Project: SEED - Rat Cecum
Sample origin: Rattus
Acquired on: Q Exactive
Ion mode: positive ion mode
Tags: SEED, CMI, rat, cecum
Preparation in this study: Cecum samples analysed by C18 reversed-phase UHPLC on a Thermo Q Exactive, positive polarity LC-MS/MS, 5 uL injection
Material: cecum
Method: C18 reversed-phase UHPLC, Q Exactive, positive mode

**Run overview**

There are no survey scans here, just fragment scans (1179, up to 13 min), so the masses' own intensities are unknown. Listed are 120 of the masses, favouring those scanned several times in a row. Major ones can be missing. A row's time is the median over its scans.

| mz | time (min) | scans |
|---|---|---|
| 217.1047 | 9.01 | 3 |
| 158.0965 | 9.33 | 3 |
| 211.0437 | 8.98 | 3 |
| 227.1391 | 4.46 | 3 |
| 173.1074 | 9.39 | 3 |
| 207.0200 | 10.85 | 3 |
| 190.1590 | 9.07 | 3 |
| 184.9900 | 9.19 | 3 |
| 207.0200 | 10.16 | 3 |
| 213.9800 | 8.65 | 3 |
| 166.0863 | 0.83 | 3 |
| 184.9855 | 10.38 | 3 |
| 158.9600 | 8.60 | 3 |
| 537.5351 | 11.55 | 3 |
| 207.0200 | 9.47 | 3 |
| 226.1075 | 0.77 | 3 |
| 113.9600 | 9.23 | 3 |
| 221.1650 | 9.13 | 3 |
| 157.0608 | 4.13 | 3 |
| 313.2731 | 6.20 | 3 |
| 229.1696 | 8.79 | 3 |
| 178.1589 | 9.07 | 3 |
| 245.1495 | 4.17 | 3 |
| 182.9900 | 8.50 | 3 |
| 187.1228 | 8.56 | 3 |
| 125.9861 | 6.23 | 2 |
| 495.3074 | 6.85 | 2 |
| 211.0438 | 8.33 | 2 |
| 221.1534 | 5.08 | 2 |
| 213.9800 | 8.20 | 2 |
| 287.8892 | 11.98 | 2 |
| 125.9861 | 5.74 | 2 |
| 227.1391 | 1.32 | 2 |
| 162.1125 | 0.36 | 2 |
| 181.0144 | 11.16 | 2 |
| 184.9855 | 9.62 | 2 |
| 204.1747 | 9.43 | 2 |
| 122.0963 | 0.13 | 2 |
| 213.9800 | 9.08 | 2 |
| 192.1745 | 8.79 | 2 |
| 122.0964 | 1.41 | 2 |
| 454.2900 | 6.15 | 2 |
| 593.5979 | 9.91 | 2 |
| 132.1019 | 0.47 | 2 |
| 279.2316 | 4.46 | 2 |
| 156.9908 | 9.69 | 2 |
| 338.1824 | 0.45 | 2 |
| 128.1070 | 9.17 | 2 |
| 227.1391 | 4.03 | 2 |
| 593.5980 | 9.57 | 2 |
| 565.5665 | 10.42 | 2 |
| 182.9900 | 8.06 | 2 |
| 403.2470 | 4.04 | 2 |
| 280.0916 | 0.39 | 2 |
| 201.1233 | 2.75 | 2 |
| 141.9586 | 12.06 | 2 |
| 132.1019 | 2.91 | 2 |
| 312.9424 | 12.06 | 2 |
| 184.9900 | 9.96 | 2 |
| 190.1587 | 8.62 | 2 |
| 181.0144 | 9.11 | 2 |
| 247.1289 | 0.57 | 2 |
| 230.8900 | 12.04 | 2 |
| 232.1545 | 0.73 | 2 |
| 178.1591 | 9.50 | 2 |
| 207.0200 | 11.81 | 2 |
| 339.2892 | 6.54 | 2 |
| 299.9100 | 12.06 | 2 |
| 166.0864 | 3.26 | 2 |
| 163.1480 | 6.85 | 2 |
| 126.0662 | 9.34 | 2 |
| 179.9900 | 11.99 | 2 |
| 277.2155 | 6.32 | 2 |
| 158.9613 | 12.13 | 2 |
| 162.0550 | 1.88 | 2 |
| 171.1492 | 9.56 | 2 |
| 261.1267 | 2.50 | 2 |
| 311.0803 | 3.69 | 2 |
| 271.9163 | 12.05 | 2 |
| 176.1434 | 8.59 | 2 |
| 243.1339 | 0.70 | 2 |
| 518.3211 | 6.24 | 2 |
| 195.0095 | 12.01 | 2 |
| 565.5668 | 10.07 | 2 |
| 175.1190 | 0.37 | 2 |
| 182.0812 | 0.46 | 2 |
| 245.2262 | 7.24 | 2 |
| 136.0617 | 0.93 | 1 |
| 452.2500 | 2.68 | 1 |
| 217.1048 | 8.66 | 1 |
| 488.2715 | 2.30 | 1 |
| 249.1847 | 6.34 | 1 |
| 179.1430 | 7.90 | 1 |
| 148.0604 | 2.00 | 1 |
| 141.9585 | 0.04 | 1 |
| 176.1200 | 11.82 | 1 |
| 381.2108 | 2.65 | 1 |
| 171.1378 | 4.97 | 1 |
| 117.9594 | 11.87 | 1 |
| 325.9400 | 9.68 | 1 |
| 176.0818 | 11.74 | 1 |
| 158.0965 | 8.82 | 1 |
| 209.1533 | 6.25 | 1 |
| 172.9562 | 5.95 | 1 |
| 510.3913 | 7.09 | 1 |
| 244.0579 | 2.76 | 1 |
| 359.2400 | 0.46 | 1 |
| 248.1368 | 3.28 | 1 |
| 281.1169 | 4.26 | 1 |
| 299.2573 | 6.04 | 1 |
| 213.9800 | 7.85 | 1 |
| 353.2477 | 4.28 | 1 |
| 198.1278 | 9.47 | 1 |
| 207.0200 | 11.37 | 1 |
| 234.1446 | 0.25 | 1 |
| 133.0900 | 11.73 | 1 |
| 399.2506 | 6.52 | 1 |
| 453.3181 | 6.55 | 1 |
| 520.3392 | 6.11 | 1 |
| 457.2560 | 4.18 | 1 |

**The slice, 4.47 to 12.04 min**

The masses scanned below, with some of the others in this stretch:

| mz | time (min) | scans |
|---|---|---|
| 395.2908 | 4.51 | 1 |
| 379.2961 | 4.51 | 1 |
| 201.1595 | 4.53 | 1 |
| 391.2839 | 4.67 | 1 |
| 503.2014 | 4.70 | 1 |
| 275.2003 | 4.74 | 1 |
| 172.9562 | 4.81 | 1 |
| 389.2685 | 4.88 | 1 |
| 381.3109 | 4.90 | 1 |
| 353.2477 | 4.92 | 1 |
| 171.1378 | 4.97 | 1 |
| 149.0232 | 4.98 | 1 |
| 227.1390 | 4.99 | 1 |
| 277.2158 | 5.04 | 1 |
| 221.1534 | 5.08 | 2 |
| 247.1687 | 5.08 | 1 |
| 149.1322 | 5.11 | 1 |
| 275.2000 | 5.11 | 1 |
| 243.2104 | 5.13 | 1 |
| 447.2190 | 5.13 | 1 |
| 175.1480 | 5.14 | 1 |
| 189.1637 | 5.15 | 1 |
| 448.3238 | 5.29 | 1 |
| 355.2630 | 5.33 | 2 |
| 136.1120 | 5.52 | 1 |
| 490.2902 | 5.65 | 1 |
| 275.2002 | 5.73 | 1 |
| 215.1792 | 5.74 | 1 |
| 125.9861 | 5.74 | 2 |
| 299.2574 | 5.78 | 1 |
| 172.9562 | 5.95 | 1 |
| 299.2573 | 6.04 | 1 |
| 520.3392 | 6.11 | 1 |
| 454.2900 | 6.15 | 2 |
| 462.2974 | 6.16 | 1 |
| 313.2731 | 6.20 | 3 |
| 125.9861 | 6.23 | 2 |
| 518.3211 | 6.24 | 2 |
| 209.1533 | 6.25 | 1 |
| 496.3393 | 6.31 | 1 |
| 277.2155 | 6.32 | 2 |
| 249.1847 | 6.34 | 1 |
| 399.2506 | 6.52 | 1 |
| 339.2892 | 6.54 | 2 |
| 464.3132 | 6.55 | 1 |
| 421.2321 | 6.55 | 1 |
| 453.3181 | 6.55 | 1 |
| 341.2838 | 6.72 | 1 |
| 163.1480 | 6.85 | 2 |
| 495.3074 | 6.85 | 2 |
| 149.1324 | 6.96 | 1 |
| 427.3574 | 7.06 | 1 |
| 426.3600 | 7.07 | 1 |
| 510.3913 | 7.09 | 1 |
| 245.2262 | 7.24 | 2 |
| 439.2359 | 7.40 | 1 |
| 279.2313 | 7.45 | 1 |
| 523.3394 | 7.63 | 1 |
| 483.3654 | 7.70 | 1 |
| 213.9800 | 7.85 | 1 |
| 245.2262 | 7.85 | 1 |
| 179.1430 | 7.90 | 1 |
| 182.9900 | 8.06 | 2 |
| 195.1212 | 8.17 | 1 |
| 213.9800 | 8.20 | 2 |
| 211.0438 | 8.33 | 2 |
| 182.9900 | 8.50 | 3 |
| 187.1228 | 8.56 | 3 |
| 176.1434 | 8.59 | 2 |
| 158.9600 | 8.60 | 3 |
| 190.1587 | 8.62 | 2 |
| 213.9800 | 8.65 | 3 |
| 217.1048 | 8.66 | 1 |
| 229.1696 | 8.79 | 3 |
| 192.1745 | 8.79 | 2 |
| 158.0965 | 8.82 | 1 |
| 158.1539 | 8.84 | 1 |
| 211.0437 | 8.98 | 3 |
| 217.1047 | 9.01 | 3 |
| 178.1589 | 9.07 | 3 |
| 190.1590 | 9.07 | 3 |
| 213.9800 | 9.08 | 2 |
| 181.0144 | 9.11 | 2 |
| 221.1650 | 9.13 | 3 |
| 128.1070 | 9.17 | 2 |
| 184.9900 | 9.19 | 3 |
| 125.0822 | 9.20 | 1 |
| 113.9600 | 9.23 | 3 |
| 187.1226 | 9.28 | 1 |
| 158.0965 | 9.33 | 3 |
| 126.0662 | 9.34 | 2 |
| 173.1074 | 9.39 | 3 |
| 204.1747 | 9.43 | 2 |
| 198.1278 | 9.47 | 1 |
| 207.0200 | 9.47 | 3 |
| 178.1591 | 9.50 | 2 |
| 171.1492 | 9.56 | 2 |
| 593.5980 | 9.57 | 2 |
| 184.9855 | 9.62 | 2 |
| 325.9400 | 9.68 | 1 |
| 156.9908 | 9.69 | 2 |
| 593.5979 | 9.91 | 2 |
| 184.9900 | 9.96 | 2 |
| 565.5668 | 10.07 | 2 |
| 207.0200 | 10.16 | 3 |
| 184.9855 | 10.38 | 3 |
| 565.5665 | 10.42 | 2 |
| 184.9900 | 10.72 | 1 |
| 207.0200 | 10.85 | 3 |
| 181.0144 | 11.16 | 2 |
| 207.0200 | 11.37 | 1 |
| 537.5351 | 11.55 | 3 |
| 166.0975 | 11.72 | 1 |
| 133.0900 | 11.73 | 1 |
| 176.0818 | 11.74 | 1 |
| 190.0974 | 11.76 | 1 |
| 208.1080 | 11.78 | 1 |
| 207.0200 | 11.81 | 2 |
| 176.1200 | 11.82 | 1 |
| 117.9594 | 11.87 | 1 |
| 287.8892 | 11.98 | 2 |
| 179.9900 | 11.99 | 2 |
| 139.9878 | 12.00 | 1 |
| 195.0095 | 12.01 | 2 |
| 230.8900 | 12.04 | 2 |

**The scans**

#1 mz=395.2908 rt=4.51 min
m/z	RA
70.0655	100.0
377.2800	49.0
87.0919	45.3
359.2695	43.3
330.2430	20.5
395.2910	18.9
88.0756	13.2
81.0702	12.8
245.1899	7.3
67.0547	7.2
Likely formula C22H38N2O4 ([M+H]+, ion C22H39N2O4+). Confidence 0.82.
Annotated peaks: m/z 395.2910 C22H39N2O4+ (precursor); m/z 377.2800 C22H37N2O3+ (loss of H2O); m/z 359.2695 C22H35N2O2+ (loss of 2 H2O); m/z 330.2430 C21H32NO2+; m/z 245.1899 C17H25O+ (loss of C5H14N2O3); m/z 88.0756 C4H10NO+; m/z 87.0919 C4H11N2+; m/z 81.0702 C6H9+; m/z 70.0655 C4H8N+; m/z 67.0547 C5H7+

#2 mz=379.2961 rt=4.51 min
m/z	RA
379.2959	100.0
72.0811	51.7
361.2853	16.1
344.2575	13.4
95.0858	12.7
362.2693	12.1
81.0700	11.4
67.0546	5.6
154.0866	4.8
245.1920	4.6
Likely formula C22H38N2O3 ([M+H]+, ion C22H39N2O3+). Confidence 0.80.
Annotated peaks: m/z 379.2959 C22H39N2O3+ (precursor); m/z 362.2693 C22H36NO3+ (loss of NH3); m/z 361.2853 C22H37N2O2+ (loss of H2O); m/z 344.2575 C22H34NO2+ (loss of H2O + NH3); m/z 154.0866 C8H12NO2+; m/z 95.0858 C7H11+; m/z 81.0700 C6H9+; m/z 72.0811 C4H10N+; m/z 67.0546 C5H7+

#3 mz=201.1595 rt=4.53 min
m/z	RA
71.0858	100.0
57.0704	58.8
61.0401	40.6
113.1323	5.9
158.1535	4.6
Likely formula C10H20N2O2 ([M+H]+, ion C10H21N2O2+). Confidence 0.89.
Annotated peaks: m/z 158.1535 C9H20NO+ (loss of HNCO); m/z 113.1323 C8H17+ (loss of C2H4N2O2); m/z 71.0858 C5H11+ (loss of C5H10N2O2); m/z 57.0704 C4H9+ (loss of C6H12N2O2)

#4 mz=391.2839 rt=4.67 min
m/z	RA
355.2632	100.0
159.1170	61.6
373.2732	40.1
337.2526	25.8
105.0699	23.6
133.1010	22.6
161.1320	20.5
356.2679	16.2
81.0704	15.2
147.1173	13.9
Likely formula C24H38O4 ([M+H]+, ion C24H39O4+). Confidence 0.81. Likely class: Steroids and steroid derivatives.
Annotated peaks: m/z 373.2732 C24H37O3+ (loss of H2O); m/z 355.2632 C24H35O2+ (loss of 2 H2O); m/z 337.2526 C24H33O+ (loss of 3 H2O); m/z 161.1320 C12H17+; m/z 159.1170 C12H15+; m/z 147.1173 C11H15+; m/z 133.1010 C10H13+; m/z 105.0699 C8H9+; m/z 81.0704 C6H9+
Possible structures for C24H38O4 [M+H]+ (probability): CC(CCC(=O)O)C1CCC2C3CC(=O)C4CC(O)CCC4(C)C3CCC12C: 0.09; 3beta,7beta-Dihydroxychol-5-en-24-oic Acid, CC(CCC(=O)O)C1CCC2C3C(O)C=C4CC(O)CCC4(C)C3CCC12C: 0.05; not listed: 0.86

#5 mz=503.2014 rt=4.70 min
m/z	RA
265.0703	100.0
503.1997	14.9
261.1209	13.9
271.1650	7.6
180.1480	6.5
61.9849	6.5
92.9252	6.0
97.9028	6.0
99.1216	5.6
Formula candidates: C25H31N2O9+ 0.24.

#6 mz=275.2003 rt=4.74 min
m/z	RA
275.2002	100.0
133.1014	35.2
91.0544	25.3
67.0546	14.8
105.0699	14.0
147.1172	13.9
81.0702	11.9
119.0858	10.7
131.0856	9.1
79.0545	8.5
The ion is C18H27O2+. Confidence 1.00.
Annotated peaks: m/z 275.2002 C18H27O2+ (precursor); m/z 147.1172 C11H15+ (loss of C7H12O2); m/z 133.1014 C10H13+ (loss of C8H14O2); m/z 131.0856 C10H11+ (loss of C8H16O2); m/z 119.0858 C9H11+ (loss of C9H16O2); m/z 105.0699 C8H9+ (loss of C10H18O2); m/z 91.0544 C7H7+ (loss of C11H20O2); m/z 81.0702 C6H9+ (loss of C12H18O2); m/z 79.0545 C6H7+ (loss of C12H20O2); m/z 67.0546 C5H7+

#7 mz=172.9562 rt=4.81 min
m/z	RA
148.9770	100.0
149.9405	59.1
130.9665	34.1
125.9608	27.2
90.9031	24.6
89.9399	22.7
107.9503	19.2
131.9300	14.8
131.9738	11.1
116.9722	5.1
Likely inorganic or metal-containing ion. Confidence 0.80.

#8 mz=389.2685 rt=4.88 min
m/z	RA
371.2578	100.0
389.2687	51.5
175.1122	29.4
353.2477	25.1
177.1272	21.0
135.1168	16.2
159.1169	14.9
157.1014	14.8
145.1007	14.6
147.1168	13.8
The ion is C24H37O4+. Confidence 1.00.
Annotated peaks: m/z 389.2687 C24H37O4+ (precursor); m/z 371.2578 C24H35O3+ (loss of H2O); m/z 353.2477 C24H33O2+ (loss of 2 H2O); m/z 177.1272 C12H17O+; m/z 175.1122 C12H15O+; m/z 159.1169 C12H15+; m/z 157.1014 C12H13+; m/z 147.1168 C11H15+; m/z 145.1007 C11H13+; m/z 135.1168 C10H15+

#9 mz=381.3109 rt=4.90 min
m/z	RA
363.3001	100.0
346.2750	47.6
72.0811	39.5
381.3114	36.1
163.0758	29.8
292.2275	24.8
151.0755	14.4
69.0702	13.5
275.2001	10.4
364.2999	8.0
Likely formula C22H40N2O3 ([M+H]+, ion C22H41N2O3+). Confidence 0.92.
Annotated peaks: m/z 381.3114 C22H41N2O3+ (precursor); m/z 363.3001 C22H39N2O2+ (loss of H2O); m/z 346.2750 C22H36NO2+ (loss of H2O + NH3); m/z 292.2275 C18H30NO2+ (loss of C4H11NO); m/z 163.0758 C10H11O2+; m/z 151.0755 C9H11O2+; m/z 72.0811 C4H10N+; m/z 69.0702 C5H9+

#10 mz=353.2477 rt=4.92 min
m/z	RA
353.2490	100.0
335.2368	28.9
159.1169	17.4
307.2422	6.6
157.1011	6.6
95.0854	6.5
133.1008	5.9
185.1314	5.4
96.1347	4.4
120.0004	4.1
Ion formula probably C24H33O2+. May be an in-source fragment. Confidence 0.88.
Annotated peaks: m/z 353.2490 C24H33O2+ (precursor); m/z 335.2368 C24H31O+ (loss of H2O); m/z 307.2422 C23H31+ (loss of CH2O2); m/z 159.1169 C12H15+ (loss of C12H18O2); m/z 157.1011 C12H13+ (loss of C12H20O2); m/z 133.1008 C10H13+; m/z 95.0854 C7H11+

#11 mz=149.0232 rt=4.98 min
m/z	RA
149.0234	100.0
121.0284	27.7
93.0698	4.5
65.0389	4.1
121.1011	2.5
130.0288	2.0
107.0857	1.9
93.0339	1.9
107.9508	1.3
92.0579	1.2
The ion is C8H5O3+. Confidence 1.00.
Annotated peaks: m/z 149.0234 C8H5O3+ (precursor); m/z 121.0284 C7H5O2+ (loss of CO); m/z 93.0339 C6H5O+ (loss of C2O2); m/z 65.0389 C5H5+ (loss of C3O3)

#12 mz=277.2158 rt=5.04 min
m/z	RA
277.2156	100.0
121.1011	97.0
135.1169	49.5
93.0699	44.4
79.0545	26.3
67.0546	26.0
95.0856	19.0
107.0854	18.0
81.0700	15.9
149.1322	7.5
The ion is C18H29O2+. Confidence 1.00. Likely class: Fatty Acyls.
Annotated peaks: m/z 277.2156 C18H29O2+ (precursor); m/z 149.1322 C11H17+ (loss of C7H12O2); m/z 135.1169 C10H15+ (loss of C8H14O2); m/z 121.1011 C9H13+ (loss of C9H16O2); m/z 107.0854 C8H11+ (loss of C10H18O2); m/z 95.0856 C7H11+ (loss of C11H18O2); m/z 93.0699 C7H9+ (loss of C11H20O2); m/z 81.0700 C6H9+ (loss of C12H20O2); m/z 79.0545 C6H7+ (loss of C12H22O2); m/z 67.0546 C5H7+

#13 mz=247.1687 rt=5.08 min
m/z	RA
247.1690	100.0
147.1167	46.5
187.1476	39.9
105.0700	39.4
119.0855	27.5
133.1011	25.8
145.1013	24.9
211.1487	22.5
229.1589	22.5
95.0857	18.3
The ion is C16H23O2+. Confidence 1.00.
Annotated peaks: m/z 247.1690 C16H23O2+ (precursor); m/z 229.1589 C16H21O+ (loss of H2O); m/z 211.1487 C16H19+ (loss of 2 H2O); m/z 187.1476 C14H19+ (loss of C2H4O2); m/z 147.1167 C11H15+ (loss of C5H8O2); m/z 145.1013 C11H13+ (loss of C5H10O2); m/z 133.1011 C10H13+ (loss of C6H10O2); m/z 119.0855 C9H11+ (loss of C7H12O2); m/z 105.0700 C8H9+ (loss of C8H14O2); m/z 95.0857 C7H11+ (loss of C9H12O2)

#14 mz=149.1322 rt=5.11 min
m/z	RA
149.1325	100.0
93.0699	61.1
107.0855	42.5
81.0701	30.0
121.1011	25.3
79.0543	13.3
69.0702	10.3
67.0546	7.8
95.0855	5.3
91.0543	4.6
The ion is C11H17+. Confidence 1.00.
Annotated peaks: m/z 149.1325 C11H17+ (precursor); m/z 121.1011 C9H13+ (loss of C2H4); m/z 107.0855 C8H11+ (loss of C3H6); m/z 95.0855 C7H11+ (loss of C4H6); m/z 93.0699 C7H9+ (loss of C4H8); m/z 91.0543 C7H7+ (loss of C4H10); m/z 81.0701 C6H9+ (loss of C5H8); m/z 79.0543 C6H7+ (loss of C5H10); m/z 69.0702 C5H9+ (loss of C6H8); m/z 67.0546 C5H7+ (loss of C6H10)

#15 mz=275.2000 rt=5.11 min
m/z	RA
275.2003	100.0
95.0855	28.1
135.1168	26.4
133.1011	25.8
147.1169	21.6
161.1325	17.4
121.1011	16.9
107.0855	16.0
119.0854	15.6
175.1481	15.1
The ion is best explained as C18H27O2+.
Annotated peaks: m/z 275.2003 C18H27O2+ (precursor); m/z 175.1481 C13H19+ (loss of C5H8O2); m/z 161.1325 C12H17+ (loss of C6H10O2); m/z 147.1169 C11H15+ (loss of C7H12O2); m/z 135.1168 C10H15+ (loss of C8H12O2); m/z 133.1011 C10H13+ (loss of C8H14O2); m/z 121.1011 C9H13+ (loss of C9H14O2); m/z 119.0854 C9H11+ (loss of C9H16O2); m/z 107.0855 C8H11+ (loss of C10H16O2); m/z 95.0855 C7H11+ (loss of C11H16O2)

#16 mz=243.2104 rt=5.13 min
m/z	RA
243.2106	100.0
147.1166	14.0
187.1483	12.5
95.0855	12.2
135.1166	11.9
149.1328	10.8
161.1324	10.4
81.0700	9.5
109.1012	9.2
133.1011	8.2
The ion is C18H27+. Confidence 1.00.
Annotated peaks: m/z 243.2106 C18H27+ (precursor); m/z 187.1483 C14H19+ (loss of C4H8); m/z 161.1324 C12H17+ (loss of C6H10); m/z 149.1328 C11H17+ (loss of C7H10); m/z 147.1166 C11H15+ (loss of C7H12); m/z 135.1166 C10H15+ (loss of C8H12); m/z 133.1011 C10H13+ (loss of C8H14); m/z 109.1012 C8H13+ (loss of C10H14); m/z 95.0855 C7H11+ (loss of C11H16); m/z 81.0700 C6H9+ (loss of C12H18)

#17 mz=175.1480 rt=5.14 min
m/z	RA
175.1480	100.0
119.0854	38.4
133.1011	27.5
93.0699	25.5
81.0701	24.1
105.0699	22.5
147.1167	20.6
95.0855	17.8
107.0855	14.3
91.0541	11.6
The ion is C13H19+. Confidence 1.00.
Annotated peaks: m/z 175.1480 C13H19+ (precursor); m/z 147.1167 C11H15+ (loss of C2H4); m/z 133.1011 C10H13+ (loss of C3H6); m/z 119.0854 C9H11+ (loss of C4H8); m/z 107.0855 C8H11+ (loss of C5H8); m/z 105.0699 C8H9+ (loss of C5H10); m/z 95.0855 C7H11+ (loss of C6H8); m/z 93.0699 C7H9+ (loss of C6H10); m/z 91.0541 C7H7+ (loss of C6H12); m/z 81.0701 C6H9+ (loss of C7H10)

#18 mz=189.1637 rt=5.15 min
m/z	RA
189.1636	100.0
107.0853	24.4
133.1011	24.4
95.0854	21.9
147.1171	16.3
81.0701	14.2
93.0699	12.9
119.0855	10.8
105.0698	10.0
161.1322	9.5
The ion is C14H21+. Confidence 1.00.
Annotated peaks: m/z 189.1636 C14H21+ (precursor); m/z 161.1322 C12H17+ (loss of C2H4); m/z 147.1171 C11H15+ (loss of C3H6); m/z 133.1011 C10H13+ (loss of C4H8); m/z 119.0855 C9H11+ (loss of C5H10); m/z 107.0853 C8H11+ (loss of C6H10); m/z 105.0698 C8H9+ (loss of C6H12); m/z 95.0854 C7H11+ (loss of C7H10); m/z 93.0699 C7H9+ (loss of C7H12); m/z 81.0701 C6H9+ (loss of C8H12)

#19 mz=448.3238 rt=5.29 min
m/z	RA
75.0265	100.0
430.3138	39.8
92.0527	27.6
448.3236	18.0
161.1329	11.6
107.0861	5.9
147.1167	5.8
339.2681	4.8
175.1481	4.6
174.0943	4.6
Ion formula probably C27H46NO2S+. Confidence 0.84.
Annotated peaks: m/z 448.3236 C27H46NO2S+ (precursor); m/z 430.3138 C27H44NOS+ (loss of H2O); m/z 339.2681 C24H35O+; m/z 175.1481 C13H19+; m/z 174.0943 C8H16NOS+; m/z 161.1329 C12H17+; m/z 147.1167 C11H15+; m/z 107.0861 C8H11+; m/z 92.0527 C3H10NS+; m/z 75.0265 C3H7S+

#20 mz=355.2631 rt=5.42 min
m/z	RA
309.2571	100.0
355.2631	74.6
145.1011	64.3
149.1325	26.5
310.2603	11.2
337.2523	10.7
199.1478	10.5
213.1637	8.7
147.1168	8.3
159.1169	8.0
The ion is C24H35O2+. Confidence 1.00.
Annotated peaks: m/z 355.2631 C24H35O2+ (precursor); m/z 337.2523 C24H33O+ (loss of H2O); m/z 309.2571 C23H33+ (loss of CH2O2); m/z 213.1637 C16H21+ (loss of C8H14O2); m/z 199.1478 C15H19+ (loss of C9H16O2); m/z 159.1169 C12H15+ (loss of C12H20O2); m/z 149.1325 C11H17+; m/z 147.1168 C11H15+; m/z 145.1011 C11H13+

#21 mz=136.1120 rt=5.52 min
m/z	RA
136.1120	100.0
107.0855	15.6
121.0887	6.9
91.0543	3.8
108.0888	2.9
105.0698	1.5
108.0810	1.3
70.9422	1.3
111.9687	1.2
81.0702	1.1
The ion is C9H14N+. Confidence 1.00.
Annotated peaks: m/z 136.1120 C9H14N+ (precursor); m/z 121.0887 C8H11N+•; m/z 108.0810 C7H10N+ (loss of C2H4); m/z 107.0855 C8H11+ (loss of CH3N); m/z 105.0698 C8H9+ (loss of CH5N); m/z 91.0543 C7H7+ (loss of C2H7N); m/z 81.0702 C6H9+ (loss of C3H5N)

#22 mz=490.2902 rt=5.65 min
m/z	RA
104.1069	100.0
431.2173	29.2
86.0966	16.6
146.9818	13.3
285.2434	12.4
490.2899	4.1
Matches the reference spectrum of LPC 14:0: C22H46NO7P, ion [M+Na]+.
Annotated peaks: m/z 490.2899 C22H46NNaO7P+ (precursor); m/z 431.2173 C19H37NaO7P+ (loss of C3H9N); m/z 285.2434 C17H33O3+; m/z 146.9818 C2H5NaO4P+; m/z 104.1069 C5H14NO+; m/z 86.0966 C5H12N+

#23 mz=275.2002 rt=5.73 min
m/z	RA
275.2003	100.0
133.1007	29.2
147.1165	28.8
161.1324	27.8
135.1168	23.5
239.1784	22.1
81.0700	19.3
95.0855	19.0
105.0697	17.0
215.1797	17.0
The ion is C18H27O2+. Confidence 1.00.
Annotated peaks: m/z 275.2003 C18H27O2+ (precursor); m/z 239.1784 C18H23+ (loss of 2 H2O); m/z 215.1797 C16H23+ (loss of C2H4O2); m/z 161.1324 C12H17+ (loss of C6H10O2); m/z 147.1165 C11H15+ (loss of C7H12O2); m/z 135.1168 C10H15+ (loss of C8H12O2); m/z 133.1007 C10H13+ (loss of C8H14O2); m/z 105.0697 C8H9+ (loss of C10H18O2); m/z 95.0855 C7H11+ (loss of C11H16O2); m/z 81.0700 C6H9+ (loss of C12H18O2)

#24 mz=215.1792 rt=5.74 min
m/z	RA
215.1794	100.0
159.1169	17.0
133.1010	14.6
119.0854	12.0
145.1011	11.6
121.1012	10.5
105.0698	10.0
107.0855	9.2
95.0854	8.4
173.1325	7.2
The ion is C16H23+. Confidence 1.00.
Annotated peaks: m/z 215.1794 C16H23+ (precursor); m/z 173.1325 C13H17+ (loss of C3H6); m/z 159.1169 C12H15+ (loss of C4H8); m/z 145.1011 C11H13+ (loss of C5H10); m/z 133.1010 C10H13+ (loss of C6H10); m/z 121.1012 C9H13+ (loss of C7H10); m/z 119.0854 C9H11+ (loss of C7H12); m/z 107.0855 C8H11+ (loss of C8H12); m/z 105.0698 C8H9+ (loss of C8H14); m/z 95.0854 C7H11+ (loss of C9H12)

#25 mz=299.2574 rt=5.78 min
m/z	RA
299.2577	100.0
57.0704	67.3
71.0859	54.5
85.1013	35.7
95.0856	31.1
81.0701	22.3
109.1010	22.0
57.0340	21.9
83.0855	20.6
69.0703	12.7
The ion is C18H35O3+. Confidence 1.00.
Annotated peaks: m/z 299.2577 C18H35O3+ (precursor); m/z 109.1010 C8H13+ (loss of C10H22O3); m/z 95.0856 C7H11+; m/z 85.1013 C6H13+; m/z 83.0855 C6H11+; m/z 81.0701 C6H9+; m/z 71.0859 C5H11+; m/z 69.0703 C5H9+; m/z 57.0704 C4H9+; m/z 57.0340 C3H5O+

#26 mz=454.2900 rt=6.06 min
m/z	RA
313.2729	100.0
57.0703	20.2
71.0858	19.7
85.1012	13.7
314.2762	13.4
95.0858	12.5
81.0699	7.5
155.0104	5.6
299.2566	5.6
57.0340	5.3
The ion is C21H45NO7P+. Confidence 1.00.
Annotated peaks: m/z 313.2729 C19H37O3+ (loss of C2H8NO4P); m/z 155.0104 C3H8O5P+; m/z 95.0858 C7H11+; m/z 85.1012 C6H13+; m/z 81.0699 C6H9+; m/z 71.0858 C5H11+; m/z 57.0703 C4H9+; m/z 57.0340 C3H5O+

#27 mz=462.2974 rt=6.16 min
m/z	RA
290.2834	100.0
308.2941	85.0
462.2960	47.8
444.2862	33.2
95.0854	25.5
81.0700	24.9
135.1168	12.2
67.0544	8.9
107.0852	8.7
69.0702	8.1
Probably LPE O-18:3, C23H44NO6P, as [M+H]+. Confidence 0.82.
Annotated peaks: m/z 462.2960 C23H45NO6P+ (precursor); m/z 444.2862 C23H43NO5P+ (loss of H2O); m/z 308.2941 C20H38NO+ (loss of C3H7O5P); m/z 290.2834 C20H36N+ (loss of C3H9O6P); m/z 135.1168 C10H15+; m/z 107.0852 C8H11+; m/z 95.0854 C7H11+; m/z 81.0700 C6H9+; m/z 69.0702 C5H9+; m/z 67.0544 C5H7+

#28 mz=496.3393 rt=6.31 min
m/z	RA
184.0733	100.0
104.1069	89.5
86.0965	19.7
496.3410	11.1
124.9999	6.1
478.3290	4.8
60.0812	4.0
lysophosphatidylcholine; LPC 16:0; C24H50NO7P; [M+H]+. Branching and the place of the chain on the backbone are not determined.
Annotated peaks: m/z 496.3410 C24H51NO7P+ (precursor); m/z 478.3290 C24H49NO6P+ (loss of H2O); m/z 184.0733 C5H15NO4P+; m/z 124.9999 C2H6O4P+; m/z 104.1069 C5H14NO+; m/z 86.0965 C5H12N+; m/z 60.0812 C3H10N+

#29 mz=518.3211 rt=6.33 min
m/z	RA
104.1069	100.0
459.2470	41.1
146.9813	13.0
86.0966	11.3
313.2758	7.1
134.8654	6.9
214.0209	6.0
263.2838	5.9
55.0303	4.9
Comes out with scan 28, and the two masses fit one molecule, C24H50NO7P, as [M+H]+ there and [M+Na]+ here. C24H50NO7P, seen as [M+Na]+: LPC 16:0. Branching and the place of the chain on the backbone are not determined.
Annotated peaks: m/z 459.2470 C21H41NaO7P+ (loss of C3H9N); m/z 146.9813 C2H5NaO4P+; m/z 104.1069 C5H14NO+; m/z 86.0966 C5H12N+

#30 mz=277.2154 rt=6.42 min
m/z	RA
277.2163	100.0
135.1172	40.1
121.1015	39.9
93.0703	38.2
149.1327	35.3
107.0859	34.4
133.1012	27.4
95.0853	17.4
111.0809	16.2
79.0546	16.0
The ion is C18H29O2+. Confidence 1.00. Likely class: Fatty Acyls.
Annotated peaks: m/z 277.2163 C18H29O2+ (precursor); m/z 149.1327 C11H17+ (loss of C7H12O2); m/z 135.1172 C10H15+ (loss of C8H14O2); m/z 133.1012 C10H13+ (loss of C8H16O2); m/z 121.1015 C9H13+ (loss of C9H16O2); m/z 111.0809 C7H11O+ (loss of C11H18O); m/z 107.0859 C8H11+ (loss of C10H18O2); m/z 95.0853 C7H11+ (loss of C11H18O2); m/z 93.0703 C7H9+ (loss of C11H20O2); m/z 79.0546 C6H7+ (loss of C12H22O2)

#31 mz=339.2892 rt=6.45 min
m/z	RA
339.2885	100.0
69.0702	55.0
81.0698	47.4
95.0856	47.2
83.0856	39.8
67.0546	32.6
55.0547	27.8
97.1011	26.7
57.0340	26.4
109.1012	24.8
The ion is C21H39O3+. Confidence 1.00.
Annotated peaks: m/z 339.2885 C21H39O3+ (precursor); m/z 109.1012 C8H13+; m/z 97.1011 C7H13+; m/z 95.0856 C7H11+; m/z 83.0856 C6H11+; m/z 81.0698 C6H9+; m/z 69.0702 C5H9+; m/z 67.0546 C5H7+; m/z 57.0340 C3H5O+; m/z 55.0547 C4H7+

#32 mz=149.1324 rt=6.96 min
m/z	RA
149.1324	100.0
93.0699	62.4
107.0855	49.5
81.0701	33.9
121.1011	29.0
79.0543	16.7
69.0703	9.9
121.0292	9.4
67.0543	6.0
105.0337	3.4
The ion is C11H17+. Confidence 1.00.
Annotated peaks: m/z 149.1324 C11H17+ (precursor); m/z 121.1011 C9H13+ (loss of C2H4); m/z 107.0855 C8H11+ (loss of C3H6); m/z 93.0699 C7H9+ (loss of C4H8); m/z 81.0701 C6H9+ (loss of C5H8); m/z 79.0543 C6H7+ (loss of C5H10); m/z 69.0703 C5H9+ (loss of C6H8); m/z 67.0543 C5H7+ (loss of C6H10)

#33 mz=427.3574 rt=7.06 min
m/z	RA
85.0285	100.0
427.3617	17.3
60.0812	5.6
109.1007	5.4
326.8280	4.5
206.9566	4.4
Ion formula probably C29H47O2+. A better scan would help confirm this. Confidence 0.89.
Annotated peaks: m/z 427.3617 C29H47O2+ (precursor); m/z 109.1007 C8H13+; m/z 85.0285 C4H5O2+

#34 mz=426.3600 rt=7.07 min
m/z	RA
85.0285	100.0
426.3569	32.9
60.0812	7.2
Small ions: 85.0285 C4H5O2+, 60.0812 C3H10N+.

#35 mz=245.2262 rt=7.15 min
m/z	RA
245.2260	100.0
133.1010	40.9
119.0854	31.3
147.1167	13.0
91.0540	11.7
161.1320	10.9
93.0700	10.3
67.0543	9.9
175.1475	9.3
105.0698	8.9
The ion is C18H29+. Confidence 1.00.
Annotated peaks: m/z 245.2260 C18H29+ (precursor); m/z 175.1475 C13H19+ (loss of C5H10); m/z 161.1320 C12H17+ (loss of C6H12); m/z 147.1167 C11H15+ (loss of C7H14); m/z 133.1010 C10H13+ (loss of C8H16); m/z 119.0854 C9H11+ (loss of C9H18); m/z 105.0698 C8H9+ (loss of C10H20); m/z 93.0700 C7H9+ (loss of C11H20); m/z 91.0540 C7H7+ (loss of C11H22); m/z 67.0543 C5H7+ (loss of C13H22)

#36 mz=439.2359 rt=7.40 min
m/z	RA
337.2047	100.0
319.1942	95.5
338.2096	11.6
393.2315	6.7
Formula candidates: C23H36ClN2O4+ 0.17.

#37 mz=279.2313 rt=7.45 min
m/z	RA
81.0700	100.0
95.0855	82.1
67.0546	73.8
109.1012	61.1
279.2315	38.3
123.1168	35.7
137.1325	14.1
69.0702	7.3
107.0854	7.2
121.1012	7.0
The ion is C18H31O2+. Confidence 1.00. Likely class: Fatty Acyls.
Annotated peaks: m/z 279.2315 C18H31O2+ (precursor); m/z 137.1325 C10H17+ (loss of C8H14O2); m/z 123.1168 C9H15+ (loss of C9H16O2); m/z 121.1012 C9H13+ (loss of C9H18O2); m/z 109.1012 C8H13+ (loss of C10H18O2); m/z 107.0854 C8H11+ (loss of C10H20O2); m/z 95.0855 C7H11+ (loss of C11H20O2); m/z 81.0700 C6H9+ (loss of C12H22O2); m/z 69.0702 C5H9+; m/z 67.0546 C5H7+

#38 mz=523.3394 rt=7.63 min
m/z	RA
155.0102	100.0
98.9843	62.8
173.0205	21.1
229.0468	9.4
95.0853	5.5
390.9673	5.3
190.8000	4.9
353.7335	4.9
Likely formula C26H51O8P ([M+H]+, ion C26H52O8P+). Confidence 0.73.
Annotated peaks: m/z 229.0468 C6H14O7P+; m/z 173.0205 C3H10O6P+; m/z 155.0102 C3H8O5P+; m/z 98.9843 H4O4P+; m/z 95.0853 C7H11+

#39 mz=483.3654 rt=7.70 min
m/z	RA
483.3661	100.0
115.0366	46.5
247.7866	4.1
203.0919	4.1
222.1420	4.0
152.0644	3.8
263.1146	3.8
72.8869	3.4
Ion formula probably C26H52NaO6+. Confidence 0.50.
Annotated peaks: m/z 483.3661 C26H52NaO6+ (precursor); m/z 203.0919 C9H15O5+; m/z 115.0366 C3H8NaO3+
Possible structures for C26H52O6 [M+Na]+ (probability): 2-(hydroxymethyl)-6-icosoxyoxane-3,4,5-triol, CCCCCCCCCCCCCCCCCCCCOC1OC(CO)C(O)C(O)C1O: 0.11; 2-[2-[2-(2-hydroxyethoxy)ethoxy]ethoxy]ethyl octadecanoate, CCCCCCCCCCCCCCCCCC(=O)OCCOCCOCCOCCO: 0.04; not listed: 0.85

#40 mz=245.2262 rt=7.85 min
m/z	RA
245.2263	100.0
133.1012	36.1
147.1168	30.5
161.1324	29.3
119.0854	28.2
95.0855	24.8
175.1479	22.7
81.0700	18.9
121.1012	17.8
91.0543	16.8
The ion is C18H29+. Confidence 1.00.
Annotated peaks: m/z 245.2263 C18H29+ (precursor); m/z 175.1479 C13H19+ (loss of C5H10); m/z 161.1324 C12H17+ (loss of C6H12); m/z 147.1168 C11H15+ (loss of C7H14); m/z 133.1012 C10H13+ (loss of C8H16); m/z 121.1012 C9H13+ (loss of C9H16); m/z 119.0854 C9H11+ (loss of C9H18); m/z 95.0855 C7H11+ (loss of C11H18); m/z 91.0543 C7H7+ (loss of C11H22); m/z 81.0700 C6H9+ (loss of C12H20)

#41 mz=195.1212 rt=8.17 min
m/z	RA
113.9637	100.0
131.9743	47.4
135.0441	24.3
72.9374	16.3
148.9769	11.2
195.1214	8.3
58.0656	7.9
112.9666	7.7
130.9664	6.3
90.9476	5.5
Ion formula probably C11H16NO2+. The selected precursor is its M+1 isotope peak.

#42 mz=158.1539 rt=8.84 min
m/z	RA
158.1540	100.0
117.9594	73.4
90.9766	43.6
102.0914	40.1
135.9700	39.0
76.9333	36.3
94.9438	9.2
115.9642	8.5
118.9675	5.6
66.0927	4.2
Likely formula C9H19NO ([M+H]+, ion C9H20NO+).

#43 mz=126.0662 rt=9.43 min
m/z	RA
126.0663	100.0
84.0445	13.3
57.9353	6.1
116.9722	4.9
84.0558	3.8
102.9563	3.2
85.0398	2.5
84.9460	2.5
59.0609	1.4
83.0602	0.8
Likely formula C5H7N3O ([M+H]+, ion C5H8N3O+). Confidence 0.99.
Annotated peaks: m/z 126.0663 C5H8N3O+ (precursor); m/z 85.0398 C3H5N2O+ (loss of C2H3N); m/z 84.0558 C3H6N3+ (loss of C2H2O); m/z 84.0445 C4H6NO+ (loss of CH2N2); m/z 83.0602 C4H7N2+ (loss of HNCO); m/z 59.0609 C2H7N2+ (loss of C3HNO)
Possible structures for C5H7N3O [M+H]+ (probability): 2-amino-4-hydroxy-6-methylpyrimidine, Cc1cc(O)nc(N)n1: 0.48; not listed: 0.52

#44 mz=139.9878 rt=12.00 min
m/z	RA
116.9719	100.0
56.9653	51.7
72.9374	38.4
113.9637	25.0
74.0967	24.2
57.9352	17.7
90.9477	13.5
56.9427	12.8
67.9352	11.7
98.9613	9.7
Likely inorganic or metal-containing ion. Confidence 0.80.

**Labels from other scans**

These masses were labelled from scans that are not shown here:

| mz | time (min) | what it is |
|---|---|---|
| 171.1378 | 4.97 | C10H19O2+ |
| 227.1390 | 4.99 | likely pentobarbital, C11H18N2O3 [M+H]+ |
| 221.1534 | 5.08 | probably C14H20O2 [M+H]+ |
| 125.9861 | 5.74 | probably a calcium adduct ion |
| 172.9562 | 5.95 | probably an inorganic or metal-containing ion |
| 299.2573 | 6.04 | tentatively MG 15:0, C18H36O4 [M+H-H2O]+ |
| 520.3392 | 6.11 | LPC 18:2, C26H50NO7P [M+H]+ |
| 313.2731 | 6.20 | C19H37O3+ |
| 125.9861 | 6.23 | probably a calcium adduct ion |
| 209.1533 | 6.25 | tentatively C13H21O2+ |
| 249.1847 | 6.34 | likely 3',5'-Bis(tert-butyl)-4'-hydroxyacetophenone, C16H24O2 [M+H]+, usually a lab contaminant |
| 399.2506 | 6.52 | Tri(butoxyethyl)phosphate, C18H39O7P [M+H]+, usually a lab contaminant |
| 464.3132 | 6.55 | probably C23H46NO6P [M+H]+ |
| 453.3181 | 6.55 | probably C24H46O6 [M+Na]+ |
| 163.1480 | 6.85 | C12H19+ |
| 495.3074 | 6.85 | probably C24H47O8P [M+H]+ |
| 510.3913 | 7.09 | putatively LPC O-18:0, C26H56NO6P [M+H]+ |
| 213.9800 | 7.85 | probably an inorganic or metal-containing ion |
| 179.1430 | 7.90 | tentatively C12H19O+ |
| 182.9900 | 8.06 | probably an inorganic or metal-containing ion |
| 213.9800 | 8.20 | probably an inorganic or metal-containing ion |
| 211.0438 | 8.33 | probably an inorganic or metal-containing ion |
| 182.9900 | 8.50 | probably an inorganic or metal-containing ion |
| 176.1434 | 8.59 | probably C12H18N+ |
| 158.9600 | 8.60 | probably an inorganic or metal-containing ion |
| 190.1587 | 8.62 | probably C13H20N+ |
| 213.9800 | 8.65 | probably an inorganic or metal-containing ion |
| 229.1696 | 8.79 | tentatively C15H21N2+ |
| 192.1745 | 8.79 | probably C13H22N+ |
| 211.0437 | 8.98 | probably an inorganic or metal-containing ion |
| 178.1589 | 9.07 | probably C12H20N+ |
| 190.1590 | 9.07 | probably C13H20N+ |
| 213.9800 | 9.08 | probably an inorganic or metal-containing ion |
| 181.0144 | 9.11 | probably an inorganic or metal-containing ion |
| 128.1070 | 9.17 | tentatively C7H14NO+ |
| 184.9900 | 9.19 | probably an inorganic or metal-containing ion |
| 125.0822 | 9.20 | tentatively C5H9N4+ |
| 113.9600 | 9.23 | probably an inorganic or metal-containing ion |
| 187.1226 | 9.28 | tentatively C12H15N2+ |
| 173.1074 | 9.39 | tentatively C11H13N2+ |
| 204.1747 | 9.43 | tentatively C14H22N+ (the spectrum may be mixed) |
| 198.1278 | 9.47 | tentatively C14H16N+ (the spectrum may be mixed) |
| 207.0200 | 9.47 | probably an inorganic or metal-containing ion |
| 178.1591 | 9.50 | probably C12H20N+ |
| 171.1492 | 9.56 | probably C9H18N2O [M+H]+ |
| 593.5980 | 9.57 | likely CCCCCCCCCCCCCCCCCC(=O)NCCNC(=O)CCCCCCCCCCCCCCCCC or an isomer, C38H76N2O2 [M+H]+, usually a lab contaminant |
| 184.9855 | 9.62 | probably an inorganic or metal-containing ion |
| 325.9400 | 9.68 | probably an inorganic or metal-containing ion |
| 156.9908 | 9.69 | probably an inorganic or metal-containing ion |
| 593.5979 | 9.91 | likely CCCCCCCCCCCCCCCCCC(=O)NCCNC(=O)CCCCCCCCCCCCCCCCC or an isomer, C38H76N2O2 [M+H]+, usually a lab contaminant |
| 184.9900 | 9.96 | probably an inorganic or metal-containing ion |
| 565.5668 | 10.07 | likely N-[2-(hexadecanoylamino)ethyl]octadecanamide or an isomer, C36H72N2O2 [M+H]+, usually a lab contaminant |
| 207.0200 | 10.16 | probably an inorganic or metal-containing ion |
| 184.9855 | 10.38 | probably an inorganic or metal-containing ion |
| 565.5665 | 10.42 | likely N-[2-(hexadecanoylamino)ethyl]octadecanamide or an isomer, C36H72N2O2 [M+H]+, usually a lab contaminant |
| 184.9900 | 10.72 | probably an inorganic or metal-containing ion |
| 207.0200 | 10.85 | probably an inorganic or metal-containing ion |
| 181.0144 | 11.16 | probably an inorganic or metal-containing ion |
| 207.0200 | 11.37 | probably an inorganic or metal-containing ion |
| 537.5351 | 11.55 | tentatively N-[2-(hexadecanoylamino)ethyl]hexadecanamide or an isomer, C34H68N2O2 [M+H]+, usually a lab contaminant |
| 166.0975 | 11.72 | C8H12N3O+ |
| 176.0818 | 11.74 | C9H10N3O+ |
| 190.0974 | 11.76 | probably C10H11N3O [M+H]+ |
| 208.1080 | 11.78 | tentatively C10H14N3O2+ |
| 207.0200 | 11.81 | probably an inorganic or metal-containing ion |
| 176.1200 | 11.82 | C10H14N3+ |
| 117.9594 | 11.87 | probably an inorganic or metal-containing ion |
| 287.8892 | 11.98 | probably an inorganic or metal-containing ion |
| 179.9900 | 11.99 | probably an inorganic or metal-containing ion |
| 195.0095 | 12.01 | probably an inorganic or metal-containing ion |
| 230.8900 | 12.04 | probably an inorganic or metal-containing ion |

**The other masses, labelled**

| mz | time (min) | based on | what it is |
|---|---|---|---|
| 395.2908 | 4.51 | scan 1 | probably C22H38N2O4 [M+H]+ |
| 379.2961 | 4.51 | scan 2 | probably C22H38N2O3 [M+H]+ |
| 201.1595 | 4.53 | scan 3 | probably C10H20N2O2 [M+H]+ |
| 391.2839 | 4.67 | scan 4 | probably C24H38O4 [M+H]+ |
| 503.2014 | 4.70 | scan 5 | not assigned |
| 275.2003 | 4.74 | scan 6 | C18H27O2+ |
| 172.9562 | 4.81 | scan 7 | probably an inorganic or metal-containing ion |
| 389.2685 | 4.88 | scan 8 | C24H37O4+ |
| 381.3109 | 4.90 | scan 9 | probably C22H40N2O3 [M+H]+ |
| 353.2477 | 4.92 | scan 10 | tentatively C24H33O2+ |
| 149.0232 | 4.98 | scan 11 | C8H5O3+ |
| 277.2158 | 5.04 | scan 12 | C18H29O2+ |
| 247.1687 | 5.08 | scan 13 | C16H23O2+ |
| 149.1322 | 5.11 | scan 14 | C11H17+ |
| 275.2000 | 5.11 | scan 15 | C18H27O2+ |
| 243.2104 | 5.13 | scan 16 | C18H27+ |
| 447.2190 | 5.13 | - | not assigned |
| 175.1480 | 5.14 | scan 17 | C13H19+ |
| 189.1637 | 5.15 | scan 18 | C14H21+ |
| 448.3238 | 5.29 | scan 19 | tentatively C27H46NO2S+ |
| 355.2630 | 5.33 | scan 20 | C24H35O2+ |
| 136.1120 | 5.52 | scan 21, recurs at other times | C9H14N+ (perhaps background, or a peak's tail) |
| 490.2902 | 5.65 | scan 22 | putatively LPC 14:0, C22H46NO7P [M+Na]+ |
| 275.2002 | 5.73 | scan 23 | C18H27O2+ |
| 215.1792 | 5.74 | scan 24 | C16H23+ |
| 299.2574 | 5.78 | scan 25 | C18H35O3+ |
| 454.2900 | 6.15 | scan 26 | C21H45NO7P+ |
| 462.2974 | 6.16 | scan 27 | likely LPE O-18:3, C23H44NO6P [M+H]+ |
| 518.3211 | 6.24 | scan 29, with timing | probably [M+Na]+ of the molecule that gives 496.3393 (LPC 16:0) |
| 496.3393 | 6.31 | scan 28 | LPC 16:0, C24H50NO7P [M+H]+ |
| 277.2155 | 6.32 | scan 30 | C18H29O2+ |
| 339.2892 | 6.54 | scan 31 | C21H39O3+ |
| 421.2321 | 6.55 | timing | probably [M+Na]+ of the molecule that gives 399.2506 (Tri(butoxyethyl)phosphate), usually a lab contaminant |
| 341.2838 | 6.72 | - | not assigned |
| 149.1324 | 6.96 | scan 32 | C11H17+ |
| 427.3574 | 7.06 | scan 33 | tentatively C29H47O2+ |
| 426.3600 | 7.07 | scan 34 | not assigned |
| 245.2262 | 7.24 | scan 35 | C18H29+ |
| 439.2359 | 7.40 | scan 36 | not assigned |
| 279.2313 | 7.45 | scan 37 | C18H31O2+ |
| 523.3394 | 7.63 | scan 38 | probably C26H51O8P [M+H]+ |
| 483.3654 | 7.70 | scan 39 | tentatively C26H52NaO6+ |
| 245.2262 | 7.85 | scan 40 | C18H29+ |
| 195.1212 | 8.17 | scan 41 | perhaps an isotope peak of C11H16NO2+ |
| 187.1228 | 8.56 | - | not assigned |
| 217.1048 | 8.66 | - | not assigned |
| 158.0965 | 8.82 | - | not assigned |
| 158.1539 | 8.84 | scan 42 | probably C9H19NO [M+H]+ |
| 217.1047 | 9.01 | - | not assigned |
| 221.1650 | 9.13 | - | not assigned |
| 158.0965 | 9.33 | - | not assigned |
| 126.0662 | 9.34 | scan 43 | probably C5H7N3O [M+H]+ |
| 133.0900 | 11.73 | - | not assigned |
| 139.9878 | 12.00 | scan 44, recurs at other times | probably an inorganic or metal-containing ion (perhaps background, or a peak's tail) |

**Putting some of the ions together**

- At 6.31 min, 2 masses probably come from one molecule, LPC 16:0 (C24H50NO7P): 496.3393 [M+H]+ and 518.3211 [M+Na]+.
- At 6.52 min, 2 masses probably come from one molecule, Tri(butoxyethyl)phosphate (C18H39O7P), usually a lab contaminant: 399.2506 [M+H]+ and 421.2321 [M+Na]+.